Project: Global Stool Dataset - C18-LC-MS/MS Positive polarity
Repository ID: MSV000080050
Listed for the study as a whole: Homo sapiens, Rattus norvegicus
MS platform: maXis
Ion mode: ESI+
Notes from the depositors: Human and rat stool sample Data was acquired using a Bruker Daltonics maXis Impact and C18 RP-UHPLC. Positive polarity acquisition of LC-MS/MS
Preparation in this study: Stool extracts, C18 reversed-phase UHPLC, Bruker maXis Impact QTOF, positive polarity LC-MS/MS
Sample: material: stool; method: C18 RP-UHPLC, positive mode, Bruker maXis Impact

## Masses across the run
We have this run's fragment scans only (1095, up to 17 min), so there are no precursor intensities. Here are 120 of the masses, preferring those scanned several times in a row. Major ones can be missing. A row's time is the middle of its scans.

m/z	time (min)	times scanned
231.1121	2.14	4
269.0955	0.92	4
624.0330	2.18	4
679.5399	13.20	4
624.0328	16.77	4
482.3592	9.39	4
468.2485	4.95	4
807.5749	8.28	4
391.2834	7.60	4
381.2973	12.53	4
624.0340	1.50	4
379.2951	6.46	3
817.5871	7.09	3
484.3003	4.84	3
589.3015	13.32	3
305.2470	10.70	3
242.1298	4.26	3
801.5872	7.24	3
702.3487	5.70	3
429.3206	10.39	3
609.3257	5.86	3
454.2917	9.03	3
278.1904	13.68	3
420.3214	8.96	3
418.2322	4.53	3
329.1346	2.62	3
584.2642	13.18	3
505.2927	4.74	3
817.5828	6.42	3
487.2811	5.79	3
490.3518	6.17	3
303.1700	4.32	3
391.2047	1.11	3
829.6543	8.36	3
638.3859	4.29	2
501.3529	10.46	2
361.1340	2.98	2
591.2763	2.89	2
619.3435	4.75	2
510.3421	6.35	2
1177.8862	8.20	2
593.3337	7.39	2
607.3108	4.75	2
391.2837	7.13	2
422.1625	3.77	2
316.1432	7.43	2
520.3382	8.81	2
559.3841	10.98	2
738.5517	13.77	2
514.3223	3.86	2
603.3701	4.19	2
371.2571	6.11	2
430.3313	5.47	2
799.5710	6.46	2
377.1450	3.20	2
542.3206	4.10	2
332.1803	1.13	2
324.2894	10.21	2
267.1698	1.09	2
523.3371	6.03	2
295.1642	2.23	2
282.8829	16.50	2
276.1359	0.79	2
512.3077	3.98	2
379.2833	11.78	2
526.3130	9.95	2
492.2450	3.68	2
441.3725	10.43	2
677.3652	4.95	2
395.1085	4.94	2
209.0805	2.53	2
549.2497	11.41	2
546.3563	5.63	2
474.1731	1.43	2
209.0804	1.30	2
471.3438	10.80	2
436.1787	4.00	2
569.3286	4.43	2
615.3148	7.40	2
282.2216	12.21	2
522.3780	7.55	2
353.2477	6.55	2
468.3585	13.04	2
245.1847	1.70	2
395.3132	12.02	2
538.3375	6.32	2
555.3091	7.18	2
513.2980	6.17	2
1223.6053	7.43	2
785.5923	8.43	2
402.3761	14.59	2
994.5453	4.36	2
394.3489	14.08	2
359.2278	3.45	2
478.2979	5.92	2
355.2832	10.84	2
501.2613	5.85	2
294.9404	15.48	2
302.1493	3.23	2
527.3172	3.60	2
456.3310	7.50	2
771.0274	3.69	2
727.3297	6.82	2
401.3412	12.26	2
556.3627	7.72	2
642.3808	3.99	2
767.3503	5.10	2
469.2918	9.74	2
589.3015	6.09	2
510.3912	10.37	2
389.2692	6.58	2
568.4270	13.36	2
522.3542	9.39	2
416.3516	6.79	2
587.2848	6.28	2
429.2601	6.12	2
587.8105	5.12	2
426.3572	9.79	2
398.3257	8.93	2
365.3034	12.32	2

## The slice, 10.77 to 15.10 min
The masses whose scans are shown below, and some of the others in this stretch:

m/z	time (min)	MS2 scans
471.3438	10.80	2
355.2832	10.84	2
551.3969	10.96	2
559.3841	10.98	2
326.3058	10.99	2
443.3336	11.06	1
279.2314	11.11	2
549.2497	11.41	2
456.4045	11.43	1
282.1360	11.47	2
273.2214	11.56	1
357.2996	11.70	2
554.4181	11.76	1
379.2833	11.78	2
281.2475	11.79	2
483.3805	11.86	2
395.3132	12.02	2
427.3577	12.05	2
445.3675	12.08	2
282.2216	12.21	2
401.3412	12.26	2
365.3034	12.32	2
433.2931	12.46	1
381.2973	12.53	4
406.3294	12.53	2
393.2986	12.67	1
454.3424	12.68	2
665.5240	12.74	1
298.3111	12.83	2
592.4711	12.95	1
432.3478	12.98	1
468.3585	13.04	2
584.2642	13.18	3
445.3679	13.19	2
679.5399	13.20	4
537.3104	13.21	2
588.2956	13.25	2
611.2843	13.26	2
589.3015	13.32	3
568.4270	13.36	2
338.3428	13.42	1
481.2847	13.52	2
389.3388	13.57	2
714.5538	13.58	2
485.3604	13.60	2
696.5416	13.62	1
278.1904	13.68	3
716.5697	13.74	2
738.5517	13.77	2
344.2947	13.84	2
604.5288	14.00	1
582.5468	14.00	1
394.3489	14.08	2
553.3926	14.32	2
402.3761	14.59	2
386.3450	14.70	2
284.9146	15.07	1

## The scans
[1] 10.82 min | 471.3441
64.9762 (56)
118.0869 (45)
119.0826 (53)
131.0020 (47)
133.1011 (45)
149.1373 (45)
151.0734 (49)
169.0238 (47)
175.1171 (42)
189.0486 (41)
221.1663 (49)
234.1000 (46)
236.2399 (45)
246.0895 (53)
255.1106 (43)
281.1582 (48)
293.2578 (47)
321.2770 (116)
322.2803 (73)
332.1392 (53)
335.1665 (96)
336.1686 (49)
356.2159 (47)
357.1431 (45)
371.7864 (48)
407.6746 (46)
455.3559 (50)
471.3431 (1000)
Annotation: Tentative composition C30H47O4+. This scan alone may not settle the call.

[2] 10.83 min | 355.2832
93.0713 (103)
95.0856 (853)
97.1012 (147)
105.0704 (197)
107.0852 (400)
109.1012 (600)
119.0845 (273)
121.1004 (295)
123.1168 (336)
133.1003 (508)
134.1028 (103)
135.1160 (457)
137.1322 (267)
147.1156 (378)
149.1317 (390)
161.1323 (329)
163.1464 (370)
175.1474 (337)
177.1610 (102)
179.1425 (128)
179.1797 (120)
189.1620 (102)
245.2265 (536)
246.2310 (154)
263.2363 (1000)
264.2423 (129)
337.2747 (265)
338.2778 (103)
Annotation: Ion C21H39O4+, likely [M+H]+ of C21H38O4; structure open. Confidence 0.92.
Peak assignments: 337.2747 C21H37O3+; 263.2363 C18H31O+; 245.2265 C18H29+; 189.1620 C14H21+; 179.1797 C13H23+; 179.1425 C12H19O+; 175.1474 C13H19+; 161.1323 C12H17+; 149.1317 C11H17+; 147.1156 C11H15+; 137.1322 C10H17+; 135.1160 C10H15+; 133.1003 C10H13+; 123.1168 C9H15+; 121.1004 C9H13+; 119.0845 C9H11+; 109.1012 C8H13+; 107.0852 C8H11+; 105.0704 C8H9+; 97.1012 C7H13+; 95.0856 C7H11+

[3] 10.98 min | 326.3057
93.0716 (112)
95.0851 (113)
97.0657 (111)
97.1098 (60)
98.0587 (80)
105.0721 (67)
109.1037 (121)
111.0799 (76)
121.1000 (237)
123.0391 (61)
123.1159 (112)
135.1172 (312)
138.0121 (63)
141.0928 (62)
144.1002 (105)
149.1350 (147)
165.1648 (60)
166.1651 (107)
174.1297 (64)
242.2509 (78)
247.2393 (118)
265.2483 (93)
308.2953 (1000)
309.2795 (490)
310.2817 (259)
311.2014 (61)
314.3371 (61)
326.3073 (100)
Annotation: The ion is C20H40NO2+. Confidence 1.00.
Peak assignments: 326.3073 C20H40NO2+ (precursor); 309.2795 C20H37O2+; 308.2953 C20H38NO+; 135.1172 C10H15+; 123.1159 C9H15+; 121.1000 C9H13+; 111.0799 C7H11O+; 98.0587 C5H8NO+; 95.0851 C7H11+

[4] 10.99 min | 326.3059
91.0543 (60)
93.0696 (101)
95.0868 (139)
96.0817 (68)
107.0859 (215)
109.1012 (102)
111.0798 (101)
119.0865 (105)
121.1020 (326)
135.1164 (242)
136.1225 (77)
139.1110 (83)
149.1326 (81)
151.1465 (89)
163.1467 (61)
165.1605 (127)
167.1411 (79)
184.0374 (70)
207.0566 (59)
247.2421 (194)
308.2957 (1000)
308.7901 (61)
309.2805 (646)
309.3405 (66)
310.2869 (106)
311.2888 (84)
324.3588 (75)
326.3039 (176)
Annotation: Tentatively the lipid NAE 18:1 (C20H39NO2, [M+H]+). Confidence 0.52.
Peak assignments: 326.3039 C20H40NO2+ (precursor); 308.2957 C20H38NO+; 247.2421 C18H31+; 163.1467 C12H19+; 149.1326 C11H17+; 139.1110 C9H15O+; 135.1164 C10H15+; 111.0798 C7H11O+; 109.1012 C8H13+; 107.0859 C8H11+; 93.0696 C7H9+; 91.0543 C7H7+

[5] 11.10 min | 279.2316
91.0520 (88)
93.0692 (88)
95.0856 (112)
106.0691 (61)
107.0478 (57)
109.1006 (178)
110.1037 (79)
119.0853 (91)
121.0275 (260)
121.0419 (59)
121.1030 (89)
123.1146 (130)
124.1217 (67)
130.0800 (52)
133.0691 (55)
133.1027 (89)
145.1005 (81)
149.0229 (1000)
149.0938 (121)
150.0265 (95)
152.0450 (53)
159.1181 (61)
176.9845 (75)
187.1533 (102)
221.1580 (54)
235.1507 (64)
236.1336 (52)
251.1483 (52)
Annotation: Tentative composition C18H31O2+. Some main peaks are unassigned, so the spectrum may be mixed.

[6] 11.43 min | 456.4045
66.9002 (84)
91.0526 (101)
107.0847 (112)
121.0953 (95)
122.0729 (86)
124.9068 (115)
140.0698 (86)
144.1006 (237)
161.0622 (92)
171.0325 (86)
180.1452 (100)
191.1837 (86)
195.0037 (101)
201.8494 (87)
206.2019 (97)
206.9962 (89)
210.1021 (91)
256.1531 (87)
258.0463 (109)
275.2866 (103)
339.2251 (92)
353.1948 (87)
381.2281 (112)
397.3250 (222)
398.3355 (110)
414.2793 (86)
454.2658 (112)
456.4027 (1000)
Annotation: Tentative composition C27H54NO4+.

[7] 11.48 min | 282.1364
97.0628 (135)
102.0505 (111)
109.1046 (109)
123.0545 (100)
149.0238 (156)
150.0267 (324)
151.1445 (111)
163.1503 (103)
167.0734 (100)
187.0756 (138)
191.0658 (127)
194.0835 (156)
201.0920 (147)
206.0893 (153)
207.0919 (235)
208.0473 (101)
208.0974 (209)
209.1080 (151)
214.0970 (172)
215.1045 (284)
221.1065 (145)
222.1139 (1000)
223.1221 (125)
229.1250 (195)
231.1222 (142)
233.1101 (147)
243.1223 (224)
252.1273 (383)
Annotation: Neutral losses: C2H4O2 to 222.1139.

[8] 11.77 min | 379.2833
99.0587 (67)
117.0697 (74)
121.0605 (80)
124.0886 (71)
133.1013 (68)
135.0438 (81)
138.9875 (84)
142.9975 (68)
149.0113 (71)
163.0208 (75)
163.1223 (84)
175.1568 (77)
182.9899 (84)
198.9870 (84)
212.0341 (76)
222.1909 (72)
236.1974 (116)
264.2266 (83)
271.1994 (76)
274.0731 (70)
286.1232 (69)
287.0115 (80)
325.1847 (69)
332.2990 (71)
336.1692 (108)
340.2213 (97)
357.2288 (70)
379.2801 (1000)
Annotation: Tentative composition C23H39O4+. This scan alone may not settle the call.

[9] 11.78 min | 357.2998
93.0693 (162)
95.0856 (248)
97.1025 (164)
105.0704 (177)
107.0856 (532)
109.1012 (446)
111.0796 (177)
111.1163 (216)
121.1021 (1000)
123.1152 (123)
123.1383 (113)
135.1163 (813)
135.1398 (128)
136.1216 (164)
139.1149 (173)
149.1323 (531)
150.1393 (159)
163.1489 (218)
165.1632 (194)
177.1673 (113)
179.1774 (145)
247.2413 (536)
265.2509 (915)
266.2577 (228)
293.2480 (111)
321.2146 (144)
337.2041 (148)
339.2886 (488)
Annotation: The ion is C21H41O4+. Confidence 1.00.
Peak assignments: 339.2886 C21H39O3+; 293.2480 C19H33O2+; 265.2509 C18H33O+; 247.2413 C18H31+; 165.1632 C12H21+; 149.1323 C11H17+; 135.1163 C10H15+; 111.1163 C8H15+; 111.0796 C7H11O+; 109.1012 C8H13+; 107.0856 C8H11+; 105.0704 C8H9+; 95.0856 C7H11+; 93.0693 C7H9+

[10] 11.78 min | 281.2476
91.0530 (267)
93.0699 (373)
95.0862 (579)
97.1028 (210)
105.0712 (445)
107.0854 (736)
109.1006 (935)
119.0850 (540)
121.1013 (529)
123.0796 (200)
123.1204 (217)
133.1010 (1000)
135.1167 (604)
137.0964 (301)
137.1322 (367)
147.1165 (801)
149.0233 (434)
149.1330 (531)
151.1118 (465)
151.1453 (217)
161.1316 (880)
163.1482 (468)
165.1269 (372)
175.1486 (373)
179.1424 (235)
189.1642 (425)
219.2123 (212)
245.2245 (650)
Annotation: The ion is C18H33O2+. This scan alone may not settle the call. Confidence 0.97.
Peak assignments: 245.2245 C18H29+; 179.1424 C12H19O+; 165.1269 C11H17O+; 163.1482 C12H19+; 151.1118 C10H15O+; 149.1330 C11H17+; 147.1165 C11H15+; 137.1322 C10H17+; 137.0964 C9H13O+; 135.1167 C10H15+; 133.1010 C10H13+; 123.0796 C8H11O+; 121.1013 C9H13+; 119.0850 C9H11+; 109.1006 C8H13+; 107.0854 C8H11+; 95.0862 C7H11+; 93.0699 C7H9+; 91.0530 C7H7+

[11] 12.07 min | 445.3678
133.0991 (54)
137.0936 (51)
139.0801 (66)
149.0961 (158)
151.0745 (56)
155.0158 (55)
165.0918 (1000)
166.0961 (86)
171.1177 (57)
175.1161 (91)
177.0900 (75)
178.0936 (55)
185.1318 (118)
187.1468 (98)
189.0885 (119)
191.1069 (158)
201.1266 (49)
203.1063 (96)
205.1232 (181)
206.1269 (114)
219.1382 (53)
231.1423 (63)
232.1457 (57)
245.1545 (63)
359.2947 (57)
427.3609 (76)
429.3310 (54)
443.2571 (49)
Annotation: The ion is C29H49O3+. This scan alone may not settle the call.

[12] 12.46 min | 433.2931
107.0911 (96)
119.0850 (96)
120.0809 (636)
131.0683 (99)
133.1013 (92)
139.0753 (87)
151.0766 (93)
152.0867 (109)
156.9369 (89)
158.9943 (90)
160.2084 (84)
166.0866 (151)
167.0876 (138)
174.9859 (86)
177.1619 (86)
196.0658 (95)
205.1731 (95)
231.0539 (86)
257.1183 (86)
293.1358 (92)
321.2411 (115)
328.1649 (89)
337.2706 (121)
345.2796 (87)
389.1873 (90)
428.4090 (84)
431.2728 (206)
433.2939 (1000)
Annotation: By mass alone: 166.0866 C9H12NO2+, 133.1013 C10H13+, 120.0809 C8H10N+, 119.0850 C9H11+.

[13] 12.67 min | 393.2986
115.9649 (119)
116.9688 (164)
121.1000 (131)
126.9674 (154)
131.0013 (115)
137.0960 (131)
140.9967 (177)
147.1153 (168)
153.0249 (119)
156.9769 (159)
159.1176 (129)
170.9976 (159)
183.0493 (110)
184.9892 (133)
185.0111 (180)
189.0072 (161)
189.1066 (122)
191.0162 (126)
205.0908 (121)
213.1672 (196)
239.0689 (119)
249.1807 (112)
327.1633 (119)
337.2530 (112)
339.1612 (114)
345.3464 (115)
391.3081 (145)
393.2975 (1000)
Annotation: Tentative composition C24H41O4+. Some main peaks are unassigned, so the spectrum may be mixed.

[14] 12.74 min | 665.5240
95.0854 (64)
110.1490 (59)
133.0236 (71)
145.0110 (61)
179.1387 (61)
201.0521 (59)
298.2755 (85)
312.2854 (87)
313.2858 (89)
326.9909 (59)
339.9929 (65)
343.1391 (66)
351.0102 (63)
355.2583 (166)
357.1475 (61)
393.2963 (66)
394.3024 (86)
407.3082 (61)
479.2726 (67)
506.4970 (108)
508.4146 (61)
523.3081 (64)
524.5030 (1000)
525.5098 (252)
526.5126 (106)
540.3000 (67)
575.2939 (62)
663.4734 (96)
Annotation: Neutral losses: C2H8NO4P to 524.5030. By mass alone: 95.0854 C7H11+.

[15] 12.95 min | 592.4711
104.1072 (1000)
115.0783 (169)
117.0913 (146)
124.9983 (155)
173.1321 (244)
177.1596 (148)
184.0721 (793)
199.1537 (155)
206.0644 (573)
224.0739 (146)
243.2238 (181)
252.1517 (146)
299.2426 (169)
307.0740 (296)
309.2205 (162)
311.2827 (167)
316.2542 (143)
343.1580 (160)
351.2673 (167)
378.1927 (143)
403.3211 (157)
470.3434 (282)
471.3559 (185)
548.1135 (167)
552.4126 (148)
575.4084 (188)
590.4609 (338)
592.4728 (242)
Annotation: Tentative composition C32H67NO6P+.

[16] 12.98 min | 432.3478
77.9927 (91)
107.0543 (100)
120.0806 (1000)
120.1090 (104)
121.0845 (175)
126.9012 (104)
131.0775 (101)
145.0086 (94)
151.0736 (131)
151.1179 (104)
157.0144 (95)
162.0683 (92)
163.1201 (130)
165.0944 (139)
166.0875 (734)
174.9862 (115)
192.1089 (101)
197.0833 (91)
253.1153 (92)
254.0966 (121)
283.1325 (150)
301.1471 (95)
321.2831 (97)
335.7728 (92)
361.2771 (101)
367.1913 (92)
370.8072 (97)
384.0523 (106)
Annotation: The ion is C27H46NO3+.

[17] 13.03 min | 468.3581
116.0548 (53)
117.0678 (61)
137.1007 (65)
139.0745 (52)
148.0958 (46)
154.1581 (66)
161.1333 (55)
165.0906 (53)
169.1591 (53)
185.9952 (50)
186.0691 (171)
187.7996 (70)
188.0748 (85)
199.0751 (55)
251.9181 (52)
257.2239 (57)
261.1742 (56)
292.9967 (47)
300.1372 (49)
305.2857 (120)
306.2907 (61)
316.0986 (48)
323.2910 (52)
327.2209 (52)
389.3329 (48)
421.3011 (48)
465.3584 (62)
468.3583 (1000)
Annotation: By mass alone: 169.1591 C11H21O+, 154.1581 C10H20N+, 148.0958 C6H14NO3+.

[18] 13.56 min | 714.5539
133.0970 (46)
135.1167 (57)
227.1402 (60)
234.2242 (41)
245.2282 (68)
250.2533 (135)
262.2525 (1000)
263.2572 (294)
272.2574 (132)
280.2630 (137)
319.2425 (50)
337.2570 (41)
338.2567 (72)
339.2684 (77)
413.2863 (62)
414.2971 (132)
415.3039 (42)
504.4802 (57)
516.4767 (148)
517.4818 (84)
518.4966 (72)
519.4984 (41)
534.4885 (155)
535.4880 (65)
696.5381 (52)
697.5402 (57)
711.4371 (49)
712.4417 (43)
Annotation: Tentatively the lipid HexCer 34:2;O3 (C40H75NO9, [M+H]+). Confidence 0.51.
Peak assignments: 696.5381 C40H74NO8+; 535.4880 C38H63O+; 534.4885 C34H64NO3+; 517.4818 C31H65O5+; 516.4767 C34H62NO2+; 415.3039 C23H43O6+; 413.2863 C23H41O6+; 339.2684 C24H35O+; 337.2570 C17H37O6+; 319.2425 C24H31+; 280.2630 C18H34NO+; 272.2574 C16H34NO2+; 262.2525 C18H32N+; 250.2533 C17H32N+; 135.1167 C10H15+

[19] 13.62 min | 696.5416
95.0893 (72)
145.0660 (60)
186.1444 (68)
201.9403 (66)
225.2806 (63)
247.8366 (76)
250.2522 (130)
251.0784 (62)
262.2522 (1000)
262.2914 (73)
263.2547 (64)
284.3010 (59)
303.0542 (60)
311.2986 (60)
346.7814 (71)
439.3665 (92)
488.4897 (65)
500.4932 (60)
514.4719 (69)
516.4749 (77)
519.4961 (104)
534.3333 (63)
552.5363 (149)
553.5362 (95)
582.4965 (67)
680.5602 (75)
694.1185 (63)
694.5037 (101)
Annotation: Appears at about the same time as scan 18, and together they fit one molecule, C40H75NO9, as [M+H]+ there and [M+H-H2O]+ here. The ion is then C40H74NO8+.
Peak assignments: 552.5363 C35H70NO3+; 516.4749 C34H62NO2+; 262.2522 C18H32N+; 250.2522 C17H32N+

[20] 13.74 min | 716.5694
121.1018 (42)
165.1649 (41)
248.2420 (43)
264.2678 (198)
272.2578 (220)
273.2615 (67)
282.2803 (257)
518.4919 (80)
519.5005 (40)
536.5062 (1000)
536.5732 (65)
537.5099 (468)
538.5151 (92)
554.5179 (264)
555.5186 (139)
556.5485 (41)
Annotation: The ion is C40H78NO9+.

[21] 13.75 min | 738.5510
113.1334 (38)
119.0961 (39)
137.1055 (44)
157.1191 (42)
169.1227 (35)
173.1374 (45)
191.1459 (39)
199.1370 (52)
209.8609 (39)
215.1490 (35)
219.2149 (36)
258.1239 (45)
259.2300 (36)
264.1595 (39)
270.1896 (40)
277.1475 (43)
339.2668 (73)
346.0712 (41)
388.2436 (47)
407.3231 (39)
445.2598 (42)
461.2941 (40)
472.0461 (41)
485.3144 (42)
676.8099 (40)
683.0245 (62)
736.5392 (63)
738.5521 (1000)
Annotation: The ion is C40H77NNaO9+. Another ion of the same compound would help confirm this.

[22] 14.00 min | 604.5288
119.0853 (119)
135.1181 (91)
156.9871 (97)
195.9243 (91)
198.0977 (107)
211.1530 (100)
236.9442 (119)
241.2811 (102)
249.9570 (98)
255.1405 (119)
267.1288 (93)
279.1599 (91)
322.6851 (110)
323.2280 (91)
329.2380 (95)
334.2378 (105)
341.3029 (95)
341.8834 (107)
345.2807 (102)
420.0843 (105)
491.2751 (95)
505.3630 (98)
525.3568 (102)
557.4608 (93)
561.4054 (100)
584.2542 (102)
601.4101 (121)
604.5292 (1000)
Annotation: The ion is C36H71NNaO4+. Another ion of the same compound would help confirm this.

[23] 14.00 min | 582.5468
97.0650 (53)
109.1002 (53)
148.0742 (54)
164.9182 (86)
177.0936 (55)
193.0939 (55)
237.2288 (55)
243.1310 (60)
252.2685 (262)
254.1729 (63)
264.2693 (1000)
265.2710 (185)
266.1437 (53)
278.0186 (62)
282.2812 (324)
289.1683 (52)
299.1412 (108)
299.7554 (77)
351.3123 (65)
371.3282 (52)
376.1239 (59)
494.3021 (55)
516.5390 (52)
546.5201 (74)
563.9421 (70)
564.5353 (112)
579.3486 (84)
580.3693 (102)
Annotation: Probably Cer 36:1;O3, C36H71NO4, as [M+H]+. Confidence 0.76.
Peak assignments: 564.5353 C36H70NO3+; 546.5201 C36H68NO2+; 264.2693 C18H34N+; 254.1729 C14H24NO3+; 252.2685 C17H34N+; 148.0742 C9H10NO+; 109.1002 C8H13+; 97.0650 C6H9O+

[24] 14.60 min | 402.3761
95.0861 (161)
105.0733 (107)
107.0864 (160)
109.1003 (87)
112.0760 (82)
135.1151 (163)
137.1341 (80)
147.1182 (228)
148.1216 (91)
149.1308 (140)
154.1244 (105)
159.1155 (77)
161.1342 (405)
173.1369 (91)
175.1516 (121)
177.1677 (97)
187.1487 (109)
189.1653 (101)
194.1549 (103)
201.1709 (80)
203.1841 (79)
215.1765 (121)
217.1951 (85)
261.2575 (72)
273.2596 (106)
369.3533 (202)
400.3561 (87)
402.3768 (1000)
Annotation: By mass alone: 159.1155 C12H15+, 112.0760 C6H10NO+, 109.1003 C8H13+, 95.0861 C7H11+.

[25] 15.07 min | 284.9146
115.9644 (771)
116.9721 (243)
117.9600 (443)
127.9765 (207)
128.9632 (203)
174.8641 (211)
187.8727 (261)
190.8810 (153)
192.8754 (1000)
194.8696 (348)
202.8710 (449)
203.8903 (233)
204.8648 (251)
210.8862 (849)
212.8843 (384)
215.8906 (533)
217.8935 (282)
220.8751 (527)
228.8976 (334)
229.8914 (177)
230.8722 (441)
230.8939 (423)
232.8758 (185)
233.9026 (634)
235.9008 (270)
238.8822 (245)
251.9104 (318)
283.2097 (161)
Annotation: Not annotated.

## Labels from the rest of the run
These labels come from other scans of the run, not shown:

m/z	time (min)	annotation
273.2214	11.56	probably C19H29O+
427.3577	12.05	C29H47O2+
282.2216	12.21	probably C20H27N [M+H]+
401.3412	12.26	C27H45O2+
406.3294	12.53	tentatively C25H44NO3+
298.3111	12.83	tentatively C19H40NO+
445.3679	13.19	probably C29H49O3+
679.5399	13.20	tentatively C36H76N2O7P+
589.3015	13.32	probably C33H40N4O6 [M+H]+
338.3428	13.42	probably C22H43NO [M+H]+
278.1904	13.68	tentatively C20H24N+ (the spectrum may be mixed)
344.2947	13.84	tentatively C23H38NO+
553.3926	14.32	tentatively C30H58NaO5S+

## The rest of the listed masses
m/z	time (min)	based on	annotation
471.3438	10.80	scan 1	tentatively C30H47O4+
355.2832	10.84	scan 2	probably C21H38O4 [M+H]+
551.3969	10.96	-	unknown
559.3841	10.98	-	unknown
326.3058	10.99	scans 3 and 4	tentatively NAE 18:1, C20H39NO2 [M+H]+
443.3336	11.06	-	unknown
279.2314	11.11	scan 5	tentatively C18H31O2+ (the spectrum may be mixed)
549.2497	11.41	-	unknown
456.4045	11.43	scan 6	tentatively C27H54NO4+
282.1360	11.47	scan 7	unknown
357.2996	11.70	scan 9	C21H41O4+
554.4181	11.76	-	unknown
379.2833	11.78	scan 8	tentatively C23H39O4+
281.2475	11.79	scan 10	probably C18H33O2+
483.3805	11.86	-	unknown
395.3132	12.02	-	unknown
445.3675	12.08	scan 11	probably C29H49O3+
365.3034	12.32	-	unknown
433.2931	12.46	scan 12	unknown
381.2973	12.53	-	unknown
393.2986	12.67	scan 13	tentatively C24H41O4+ (the spectrum may be mixed)
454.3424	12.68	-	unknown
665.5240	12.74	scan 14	unknown
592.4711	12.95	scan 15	tentatively C32H67NO6P+
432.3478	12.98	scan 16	probably C27H46NO3+
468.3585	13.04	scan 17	unknown
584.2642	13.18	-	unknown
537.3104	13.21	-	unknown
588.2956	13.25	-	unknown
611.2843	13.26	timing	probably [M+Na]+ of the molecule that gives 589.3015 (C33H40N4O6)
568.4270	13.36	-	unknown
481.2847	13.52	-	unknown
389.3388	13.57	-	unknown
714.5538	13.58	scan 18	tentatively HexCer 34:2;O3, C40H75NO9 [M+H]+
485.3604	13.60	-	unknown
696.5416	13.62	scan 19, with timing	probably [M+H-H2O]+ of the molecule that gives 714.5538 (tentatively HexCer 34:2;O3)
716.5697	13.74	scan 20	probably C40H78NO9+
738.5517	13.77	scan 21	probably C40H77NNaO9+
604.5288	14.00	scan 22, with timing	probably [M+Na]+ of the molecule that gives 582.5468 (likely Cer 36:1;O3)
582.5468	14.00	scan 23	likely Cer 36:1;O3, C36H71NO4 [M+H]+
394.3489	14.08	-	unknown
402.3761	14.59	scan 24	unknown
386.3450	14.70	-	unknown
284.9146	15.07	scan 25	unknown

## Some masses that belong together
- At 13.32 min, 2 masses probably come from one molecule, C33H40N4O6: 589.3015 [M+H]+ and 611.2843 [M+Na]+.
- At 13.58 min, 2 masses probably come from one molecule, tentatively HexCer 34:2;O3 (C40H75NO9): 714.5538 [M+H]+ and 696.5416 [M+H-H2O]+.
- At 14.00 min, 2 masses probably come from one molecule, likely Cer 36:1;O3 (C36H71NO4): 582.5468 [M+H]+ and 604.5288 [M+Na]+.